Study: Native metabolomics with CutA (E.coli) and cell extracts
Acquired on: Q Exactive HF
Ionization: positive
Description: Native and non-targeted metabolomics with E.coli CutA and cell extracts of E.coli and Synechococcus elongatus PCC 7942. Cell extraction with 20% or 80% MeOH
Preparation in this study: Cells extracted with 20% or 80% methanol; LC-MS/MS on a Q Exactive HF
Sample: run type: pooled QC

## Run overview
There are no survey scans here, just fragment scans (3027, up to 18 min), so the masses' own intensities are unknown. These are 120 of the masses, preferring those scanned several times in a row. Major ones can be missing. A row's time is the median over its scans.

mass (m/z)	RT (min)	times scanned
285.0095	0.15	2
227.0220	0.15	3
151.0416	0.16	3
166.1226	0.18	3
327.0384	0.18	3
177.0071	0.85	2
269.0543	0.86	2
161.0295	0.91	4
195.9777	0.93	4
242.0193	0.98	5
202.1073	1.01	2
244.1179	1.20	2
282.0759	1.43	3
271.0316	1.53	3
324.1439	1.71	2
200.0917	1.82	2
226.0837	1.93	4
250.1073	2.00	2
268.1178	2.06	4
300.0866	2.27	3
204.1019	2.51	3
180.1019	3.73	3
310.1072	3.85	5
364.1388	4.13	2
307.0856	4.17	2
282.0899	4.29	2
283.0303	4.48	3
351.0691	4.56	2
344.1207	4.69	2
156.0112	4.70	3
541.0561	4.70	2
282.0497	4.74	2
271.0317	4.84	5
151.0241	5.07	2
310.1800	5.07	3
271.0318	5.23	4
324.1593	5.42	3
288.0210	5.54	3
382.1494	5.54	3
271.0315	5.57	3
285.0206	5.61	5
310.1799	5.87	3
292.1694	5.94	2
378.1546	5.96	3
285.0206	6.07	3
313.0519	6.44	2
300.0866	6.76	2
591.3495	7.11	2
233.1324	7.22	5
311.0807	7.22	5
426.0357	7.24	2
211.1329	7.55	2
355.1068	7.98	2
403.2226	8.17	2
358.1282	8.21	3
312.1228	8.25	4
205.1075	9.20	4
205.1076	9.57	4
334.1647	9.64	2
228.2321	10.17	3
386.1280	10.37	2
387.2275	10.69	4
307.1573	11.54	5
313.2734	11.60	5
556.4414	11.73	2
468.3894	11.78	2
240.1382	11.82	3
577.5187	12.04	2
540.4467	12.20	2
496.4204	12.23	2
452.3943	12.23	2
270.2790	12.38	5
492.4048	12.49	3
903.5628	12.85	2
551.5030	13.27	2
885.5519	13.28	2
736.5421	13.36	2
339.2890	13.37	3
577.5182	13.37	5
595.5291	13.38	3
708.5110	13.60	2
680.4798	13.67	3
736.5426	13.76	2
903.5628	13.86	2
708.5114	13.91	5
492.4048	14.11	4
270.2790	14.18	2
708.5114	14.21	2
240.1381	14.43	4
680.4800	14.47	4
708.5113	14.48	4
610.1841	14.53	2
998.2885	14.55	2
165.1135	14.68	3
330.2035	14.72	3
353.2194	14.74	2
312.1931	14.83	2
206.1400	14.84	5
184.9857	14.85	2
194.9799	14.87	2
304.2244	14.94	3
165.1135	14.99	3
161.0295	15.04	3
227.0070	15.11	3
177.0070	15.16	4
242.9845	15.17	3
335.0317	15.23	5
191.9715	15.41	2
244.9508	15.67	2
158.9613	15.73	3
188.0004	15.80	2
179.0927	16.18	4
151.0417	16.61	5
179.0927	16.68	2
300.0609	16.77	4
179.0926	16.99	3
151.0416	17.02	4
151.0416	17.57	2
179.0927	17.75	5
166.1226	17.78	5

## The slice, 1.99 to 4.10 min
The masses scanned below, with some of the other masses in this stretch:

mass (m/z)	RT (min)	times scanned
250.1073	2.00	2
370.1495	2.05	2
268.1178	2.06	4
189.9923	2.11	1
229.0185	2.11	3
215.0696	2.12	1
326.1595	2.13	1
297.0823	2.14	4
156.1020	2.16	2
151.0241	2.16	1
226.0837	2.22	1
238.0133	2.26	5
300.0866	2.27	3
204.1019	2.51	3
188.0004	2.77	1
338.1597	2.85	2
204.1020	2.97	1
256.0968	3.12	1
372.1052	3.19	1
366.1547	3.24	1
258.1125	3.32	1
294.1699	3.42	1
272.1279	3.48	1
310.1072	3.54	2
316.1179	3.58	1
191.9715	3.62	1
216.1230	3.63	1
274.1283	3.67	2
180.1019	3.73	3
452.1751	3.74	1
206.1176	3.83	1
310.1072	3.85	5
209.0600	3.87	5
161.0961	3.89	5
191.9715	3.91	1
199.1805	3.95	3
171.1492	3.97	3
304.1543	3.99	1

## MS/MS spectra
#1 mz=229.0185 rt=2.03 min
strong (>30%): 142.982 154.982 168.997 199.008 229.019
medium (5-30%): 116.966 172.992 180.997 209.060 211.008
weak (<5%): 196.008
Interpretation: Neutral losses: H2O to 211.008, CH2O to 199.008, C2H4O2 to 168.997.

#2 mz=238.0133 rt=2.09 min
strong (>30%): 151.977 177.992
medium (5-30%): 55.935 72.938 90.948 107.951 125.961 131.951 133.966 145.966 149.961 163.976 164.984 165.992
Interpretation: Reads as inorganic or metal-containing ion. Confidence 0.80.

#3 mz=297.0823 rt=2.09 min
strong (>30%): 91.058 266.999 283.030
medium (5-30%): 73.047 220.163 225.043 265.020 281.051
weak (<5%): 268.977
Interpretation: Reads as iron adduct ion (FeC10H25O4S+). Confidence 0.68.

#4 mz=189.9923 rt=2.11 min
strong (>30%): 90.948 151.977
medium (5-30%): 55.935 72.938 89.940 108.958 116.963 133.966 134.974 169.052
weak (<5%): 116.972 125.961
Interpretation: Reads as inorganic or metal-containing ion. Confidence 0.80.

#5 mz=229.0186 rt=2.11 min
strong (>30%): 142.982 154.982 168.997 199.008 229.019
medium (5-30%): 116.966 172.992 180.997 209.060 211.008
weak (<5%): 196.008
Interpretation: Neutral losses: H2O to 211.008, CH2O to 199.008, C2H4O2 to 168.997.

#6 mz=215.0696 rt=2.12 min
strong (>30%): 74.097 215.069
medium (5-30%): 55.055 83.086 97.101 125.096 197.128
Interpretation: Small ions: 74.097 C4H12N+.

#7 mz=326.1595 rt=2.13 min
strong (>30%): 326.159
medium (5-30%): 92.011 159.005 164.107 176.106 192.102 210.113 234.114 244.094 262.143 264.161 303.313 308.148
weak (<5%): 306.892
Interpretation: Best ion formula, uncertain: C16H24NO6+. Confidence 0.88.
Annotated peaks:
  164.107 = C10H14NO+
  176.106 = C11H14NO+
  192.102 = C11H14NO2+
  210.113 = C11H16NO3+
  234.114 = C13H16NO3+
  244.094 = C11H16O6+•
  262.143 = C15H20NO3+
  326.159 = precursor

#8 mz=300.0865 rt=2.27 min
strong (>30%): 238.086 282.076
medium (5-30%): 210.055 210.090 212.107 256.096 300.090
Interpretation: C16H14NO5+; most likely C16H13NO5 as [M+H]+. No structure assigned. Confidence 0.90.
Annotated peaks:
  210.055 = C13H8NO2+
  212.107 = C14H14NO+
  238.086 = C15H12NO2+
  282.076 = C16H12NO4+
  300.090 = precursor

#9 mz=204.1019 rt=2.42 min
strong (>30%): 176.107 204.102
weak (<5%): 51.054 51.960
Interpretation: C12H14NO2+; most likely C12H13NO2 as [M+H]+. No structure assigned. Confidence 0.75.
Annotated peaks:
  176.107 = C11H14NO+
  204.102 = precursor

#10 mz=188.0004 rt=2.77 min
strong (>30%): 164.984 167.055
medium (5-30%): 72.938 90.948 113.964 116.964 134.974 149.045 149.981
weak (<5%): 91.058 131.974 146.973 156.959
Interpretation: Reads as siloxane background ion. Confidence 0.95.

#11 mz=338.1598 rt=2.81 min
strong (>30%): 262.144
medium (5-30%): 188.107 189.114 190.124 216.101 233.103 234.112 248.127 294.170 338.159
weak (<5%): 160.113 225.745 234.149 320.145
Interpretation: Best ion formula, uncertain: C17H24NO6+. Confidence 0.85.
Annotated peaks:
  188.107 = C12H14NO+
  190.124 = C12H16NO+
  262.144 = C15H20NO3+
  294.170 = C16H24NO4+
  338.159 = precursor

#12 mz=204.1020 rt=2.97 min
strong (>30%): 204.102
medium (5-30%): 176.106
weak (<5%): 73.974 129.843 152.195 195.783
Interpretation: Ion formula C12H14NO2+; adduct and structure open. Confidence 0.93.
Annotated peaks:
  176.106 = C11H14NO+
  204.102 = precursor

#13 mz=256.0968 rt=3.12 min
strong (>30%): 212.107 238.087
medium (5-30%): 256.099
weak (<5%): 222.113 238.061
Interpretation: C15H14NO3+; most likely C15H13NO3 as [M+H]+. No structure assigned. Confidence 0.98.
Annotated peaks:
  212.107 = C14H14NO+
  238.087 = C15H12NO2+
  256.099 = precursor

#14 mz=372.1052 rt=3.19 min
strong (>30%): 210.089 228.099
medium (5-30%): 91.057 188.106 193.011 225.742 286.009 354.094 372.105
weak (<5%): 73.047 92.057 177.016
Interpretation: Formula candidates: C17H19NNaO7+, score 0.55; C12H23NO10P+, score 0.41. The first would be C17H19NO7 as [M+Na]+. Under C17H19NNaO7+: fragments: 228.099 C12H15NNaO2+, 210.089 C12H13NNaO+, 193.011 C7H6NaO5+.

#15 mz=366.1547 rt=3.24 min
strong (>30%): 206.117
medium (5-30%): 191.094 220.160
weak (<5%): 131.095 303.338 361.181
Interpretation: Best ion formula, uncertain: C18H24NO7+. Confidence 0.68.
Annotated peaks:
  191.094 = C11H13NO2+•
  206.117 = C12H16NO2+

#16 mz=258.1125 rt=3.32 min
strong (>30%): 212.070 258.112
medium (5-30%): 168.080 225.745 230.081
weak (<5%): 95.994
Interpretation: C15H16NO3+; most likely C15H15NO3 as [M+H]+. No structure assigned. Confidence 0.99.
Annotated peaks:
  168.080 = C12H10N+
  212.070 = C13H10NO2+
  230.081 = C13H12NO3+
  258.112 = precursor
Structure candidates for C15H15NO3 [M+H]+, most likely first:
  8% ethyl 6-methyl-4-oxo-2-phenyl-1H-pyridine-3-carboxylate, CCOC(=O)c1c(-c2ccccc2)[nH]c(C)cc1=O
  3% CCOC(=O)c1c[nH]c(Cc2ccccc2)cc1=O (in silico)
  89% other

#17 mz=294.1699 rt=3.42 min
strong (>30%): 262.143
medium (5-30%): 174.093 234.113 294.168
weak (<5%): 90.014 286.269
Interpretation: Best ion formula, uncertain: C16H24NO4+. Confidence 0.83.
Annotated peaks:
  234.113 = C13H16NO3+
  262.143 = C15H20NO3+
  294.168 = precursor

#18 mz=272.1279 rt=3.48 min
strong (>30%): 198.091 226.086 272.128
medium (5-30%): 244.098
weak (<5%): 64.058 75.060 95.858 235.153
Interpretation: C16H18NO3+; most likely C16H17NO3 as [M+H]+. No structure assigned. Confidence 0.83.
Annotated peaks:
  198.091 = C13H12NO+
  226.086 = C14H12NO2+
  244.098 = C14H14NO3+
  272.128 = precursor

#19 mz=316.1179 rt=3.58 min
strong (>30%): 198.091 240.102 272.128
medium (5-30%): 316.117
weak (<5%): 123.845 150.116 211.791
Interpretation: Best ion formula, uncertain: C17H18NO5+. Confidence 0.52.
Annotated peaks:
  198.091 = C13H12NO+
  240.102 = C15H14NO2+
  316.117 = precursor

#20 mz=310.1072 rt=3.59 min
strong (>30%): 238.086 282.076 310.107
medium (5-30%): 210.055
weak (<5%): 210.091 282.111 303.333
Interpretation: Best ion formula, uncertain: C18H16NO4+. Confidence 0.58.
Annotated peaks:
  210.055 = C13H8NO2+
  238.086 = C15H12NO2+
  282.076 = C16H12NO4+
  310.107 = precursor

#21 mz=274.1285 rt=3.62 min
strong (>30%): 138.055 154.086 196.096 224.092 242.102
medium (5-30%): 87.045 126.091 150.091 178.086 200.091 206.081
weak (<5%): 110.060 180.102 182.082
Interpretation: C12H20NO6+; most likely C12H19NO6 as [M+H]+. No structure assigned. Confidence 0.86. Likely class: Carboxylic acids and derivatives.
Annotated peaks:
  87.045 = C4H7O2+
  110.060 = C6H8NO+
  126.091 = C7H12NO+
  138.055 = C7H8NO2+
  150.091 = C9H12NO+
  154.086 = C8H12NO2+
  178.086 = C10H12NO2+
  180.102 = C10H14NO2+
  196.096 = C10H14NO3+
  200.091 = C9H14NO4+
  206.081 = C11H12NO3+
  224.092 = C11H14NO4+
  242.102 = C11H16NO5+

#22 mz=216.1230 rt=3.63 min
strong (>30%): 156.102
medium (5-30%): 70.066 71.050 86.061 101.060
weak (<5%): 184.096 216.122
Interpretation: Ion formula C10H18NO4+; adduct and structure open. Confidence 1.00.
Annotated peaks:
  70.066 = C4H8N+
  71.050 = C4H7O+
  86.061 = C4H8NO+
  101.060 = C5H9O2+
  156.102 = C8H14NO2+
  184.096 = C9H14NO3+
  216.122 = precursor

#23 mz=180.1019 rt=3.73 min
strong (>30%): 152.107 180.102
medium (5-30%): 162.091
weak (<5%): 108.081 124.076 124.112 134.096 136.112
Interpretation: Ion formula C10H14NO2+; adduct and structure open. Confidence 1.00.
Annotated peaks:
  108.081 = C7H10N+
  124.076 = C7H10NO+
  124.112 = C8H14N+
  134.096 = C9H12N+
  136.112 = C9H14N+
  152.107 = C9H14NO+
  162.091 = C10H12NO+
  180.102 = precursor

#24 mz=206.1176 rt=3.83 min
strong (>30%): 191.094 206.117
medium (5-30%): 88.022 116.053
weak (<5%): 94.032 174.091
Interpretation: Ion formula C12H16NO2+; adduct and structure open. Confidence 0.98.
Annotated peaks:
  174.091 = C11H12NO+
  191.094 = C11H13NO2+•
  206.117 = precursor
Structure candidates for C12H15NO2 [M+H]+, most likely first:
  6% 4,7-dimethoxy-2,3-dimethyl-1H-indole, COc1ccc(OC)c2c(C)c(C)[nH]c12
  4% 6-methoxy-1,3-dimethyl-3,4-dihydroisoquinolin-7-ol, COc1cc2c(cc1O)C(C)=NC(C)C2
  3% Dehydrosalsolidine, COc1cc2c(cc1OC)C(C)=NCC2
  87% other

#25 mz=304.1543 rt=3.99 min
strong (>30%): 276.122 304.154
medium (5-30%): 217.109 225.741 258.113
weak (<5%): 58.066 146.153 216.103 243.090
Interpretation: Ion formula C17H22NO4+; adduct and structure open.

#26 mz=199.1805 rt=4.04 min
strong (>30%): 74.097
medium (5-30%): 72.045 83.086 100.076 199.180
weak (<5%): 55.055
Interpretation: C11H23N2O+; most likely C11H22N2O as [M+H]+. No structure assigned. Confidence 0.96. Likely class: Organic carbonic acids and derivatives.
Annotated peaks:
  72.045 = C3H6NO+
  74.097 = C4H12N+
  83.086 = C6H11+
  100.076 = C5H10NO+
  199.180 = precursor
Structure candidates for C11H22N2O [M+H]+, most likely first:
  20% 3-cyclohexyl-1,1-diethylurea, CCN(CC)C(=O)NC1CCCCC1
  80% other

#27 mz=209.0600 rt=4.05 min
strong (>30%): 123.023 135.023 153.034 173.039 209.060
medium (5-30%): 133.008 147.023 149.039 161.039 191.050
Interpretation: The ion is best explained as C14H9O2+.

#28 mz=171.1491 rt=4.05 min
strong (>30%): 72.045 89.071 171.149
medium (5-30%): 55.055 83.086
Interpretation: C9H19N2O+; most likely C9H18N2O as [M+H]+. No structure assigned. Confidence 0.91.
Annotated peaks:
  55.055 = C4H7+
  72.045 = C3H6NO+
  83.086 = C6H11+
  89.071 = C3H9N2O+
  171.149 = precursor
Structure candidates for C9H18N2O [M+H]+, most likely first:
  28% 3-Cyclohexyl-1,1-dimethylurea, CN(C)C(=O)NC1CCCCC1
  72% other

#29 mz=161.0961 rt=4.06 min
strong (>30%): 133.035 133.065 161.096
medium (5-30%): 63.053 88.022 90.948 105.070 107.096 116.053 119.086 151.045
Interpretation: Ion formula C11H13O+; adduct and structure open. Confidence 0.99.
Annotated peaks:
  105.070 = C8H9+
  119.086 = C9H11+
  133.065 = C9H9O+
  161.096 = precursor
Structure candidates, most likely first:
  32% Ethyl 3-phenylpropionate, CCOC(=O)CCc1ccccc1 as [M+H-H2O]+
  4% 3-(4-ethylphenyl)propanoic Acid, CCc1ccc(CCC(=O)O)cc1 as [M+H-H2O]+
  4% 1-(4-ethylphenyl)prop-2-en-1-one, C=CC(=O)c1ccc(CC)cc1 as [M+H]+
  60% other

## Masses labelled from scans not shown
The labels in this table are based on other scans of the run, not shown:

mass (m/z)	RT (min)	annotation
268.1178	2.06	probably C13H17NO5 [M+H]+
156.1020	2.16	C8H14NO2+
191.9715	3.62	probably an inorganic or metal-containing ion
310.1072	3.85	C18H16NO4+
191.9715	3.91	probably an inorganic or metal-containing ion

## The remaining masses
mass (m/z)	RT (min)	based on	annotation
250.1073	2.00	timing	probably [M+H-H2O]+ of the molecule that gives 268.1178 (C13H17NO5)
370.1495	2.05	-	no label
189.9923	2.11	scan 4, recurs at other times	probably an inorganic or metal-containing ion (perhaps background, or a peak's tail)
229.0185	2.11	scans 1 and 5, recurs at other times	no label (perhaps background, or a peak's tail)
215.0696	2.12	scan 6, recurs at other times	no label (perhaps background, or a peak's tail)
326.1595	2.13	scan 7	tentatively C16H24NO6+
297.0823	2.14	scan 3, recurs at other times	probably an iron adduct ion (perhaps background, or a peak's tail)
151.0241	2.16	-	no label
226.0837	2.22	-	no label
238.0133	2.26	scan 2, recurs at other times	probably an inorganic or metal-containing ion (perhaps background, or a peak's tail)
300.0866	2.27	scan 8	probably C16H13NO5 [M+H]+
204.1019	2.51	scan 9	probably C12H13NO2 [M+H]+
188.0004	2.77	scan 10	probably a siloxane background ion
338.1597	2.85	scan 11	tentatively C17H24NO6+
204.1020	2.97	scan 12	C12H14NO2+
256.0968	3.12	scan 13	probably C15H13NO3 [M+H]+
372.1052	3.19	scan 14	no label
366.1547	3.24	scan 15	tentatively C18H24NO7+
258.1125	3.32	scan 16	probably C15H15NO3 [M+H]+
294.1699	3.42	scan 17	tentatively C16H24NO4+
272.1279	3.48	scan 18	probably C16H17NO3 [M+H]+
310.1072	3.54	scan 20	tentatively C18H16NO4+
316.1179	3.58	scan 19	tentatively C17H18NO5+
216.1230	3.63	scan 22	C10H18NO4+
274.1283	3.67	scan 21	probably C12H19NO6 [M+H]+
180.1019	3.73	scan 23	C10H14NO2+
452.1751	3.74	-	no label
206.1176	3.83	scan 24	C12H16NO2+
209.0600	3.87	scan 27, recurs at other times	C14H9O2+ (perhaps background, or a peak's tail)
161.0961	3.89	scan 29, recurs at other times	C11H13O+ (perhaps background, or a peak's tail)
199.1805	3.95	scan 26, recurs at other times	probably C11H22N2O [M+H]+ (perhaps background, or a peak's tail)
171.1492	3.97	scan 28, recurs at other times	probably C9H18N2O [M+H]+ (perhaps background, or a peak's tail)
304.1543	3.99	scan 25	probably C17H22NO4+

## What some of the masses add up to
- At 2.06 min, 2 masses probably come from one molecule, C13H17NO5: 268.1178 [M+H]+ and 250.1073 [M+H-H2O]+.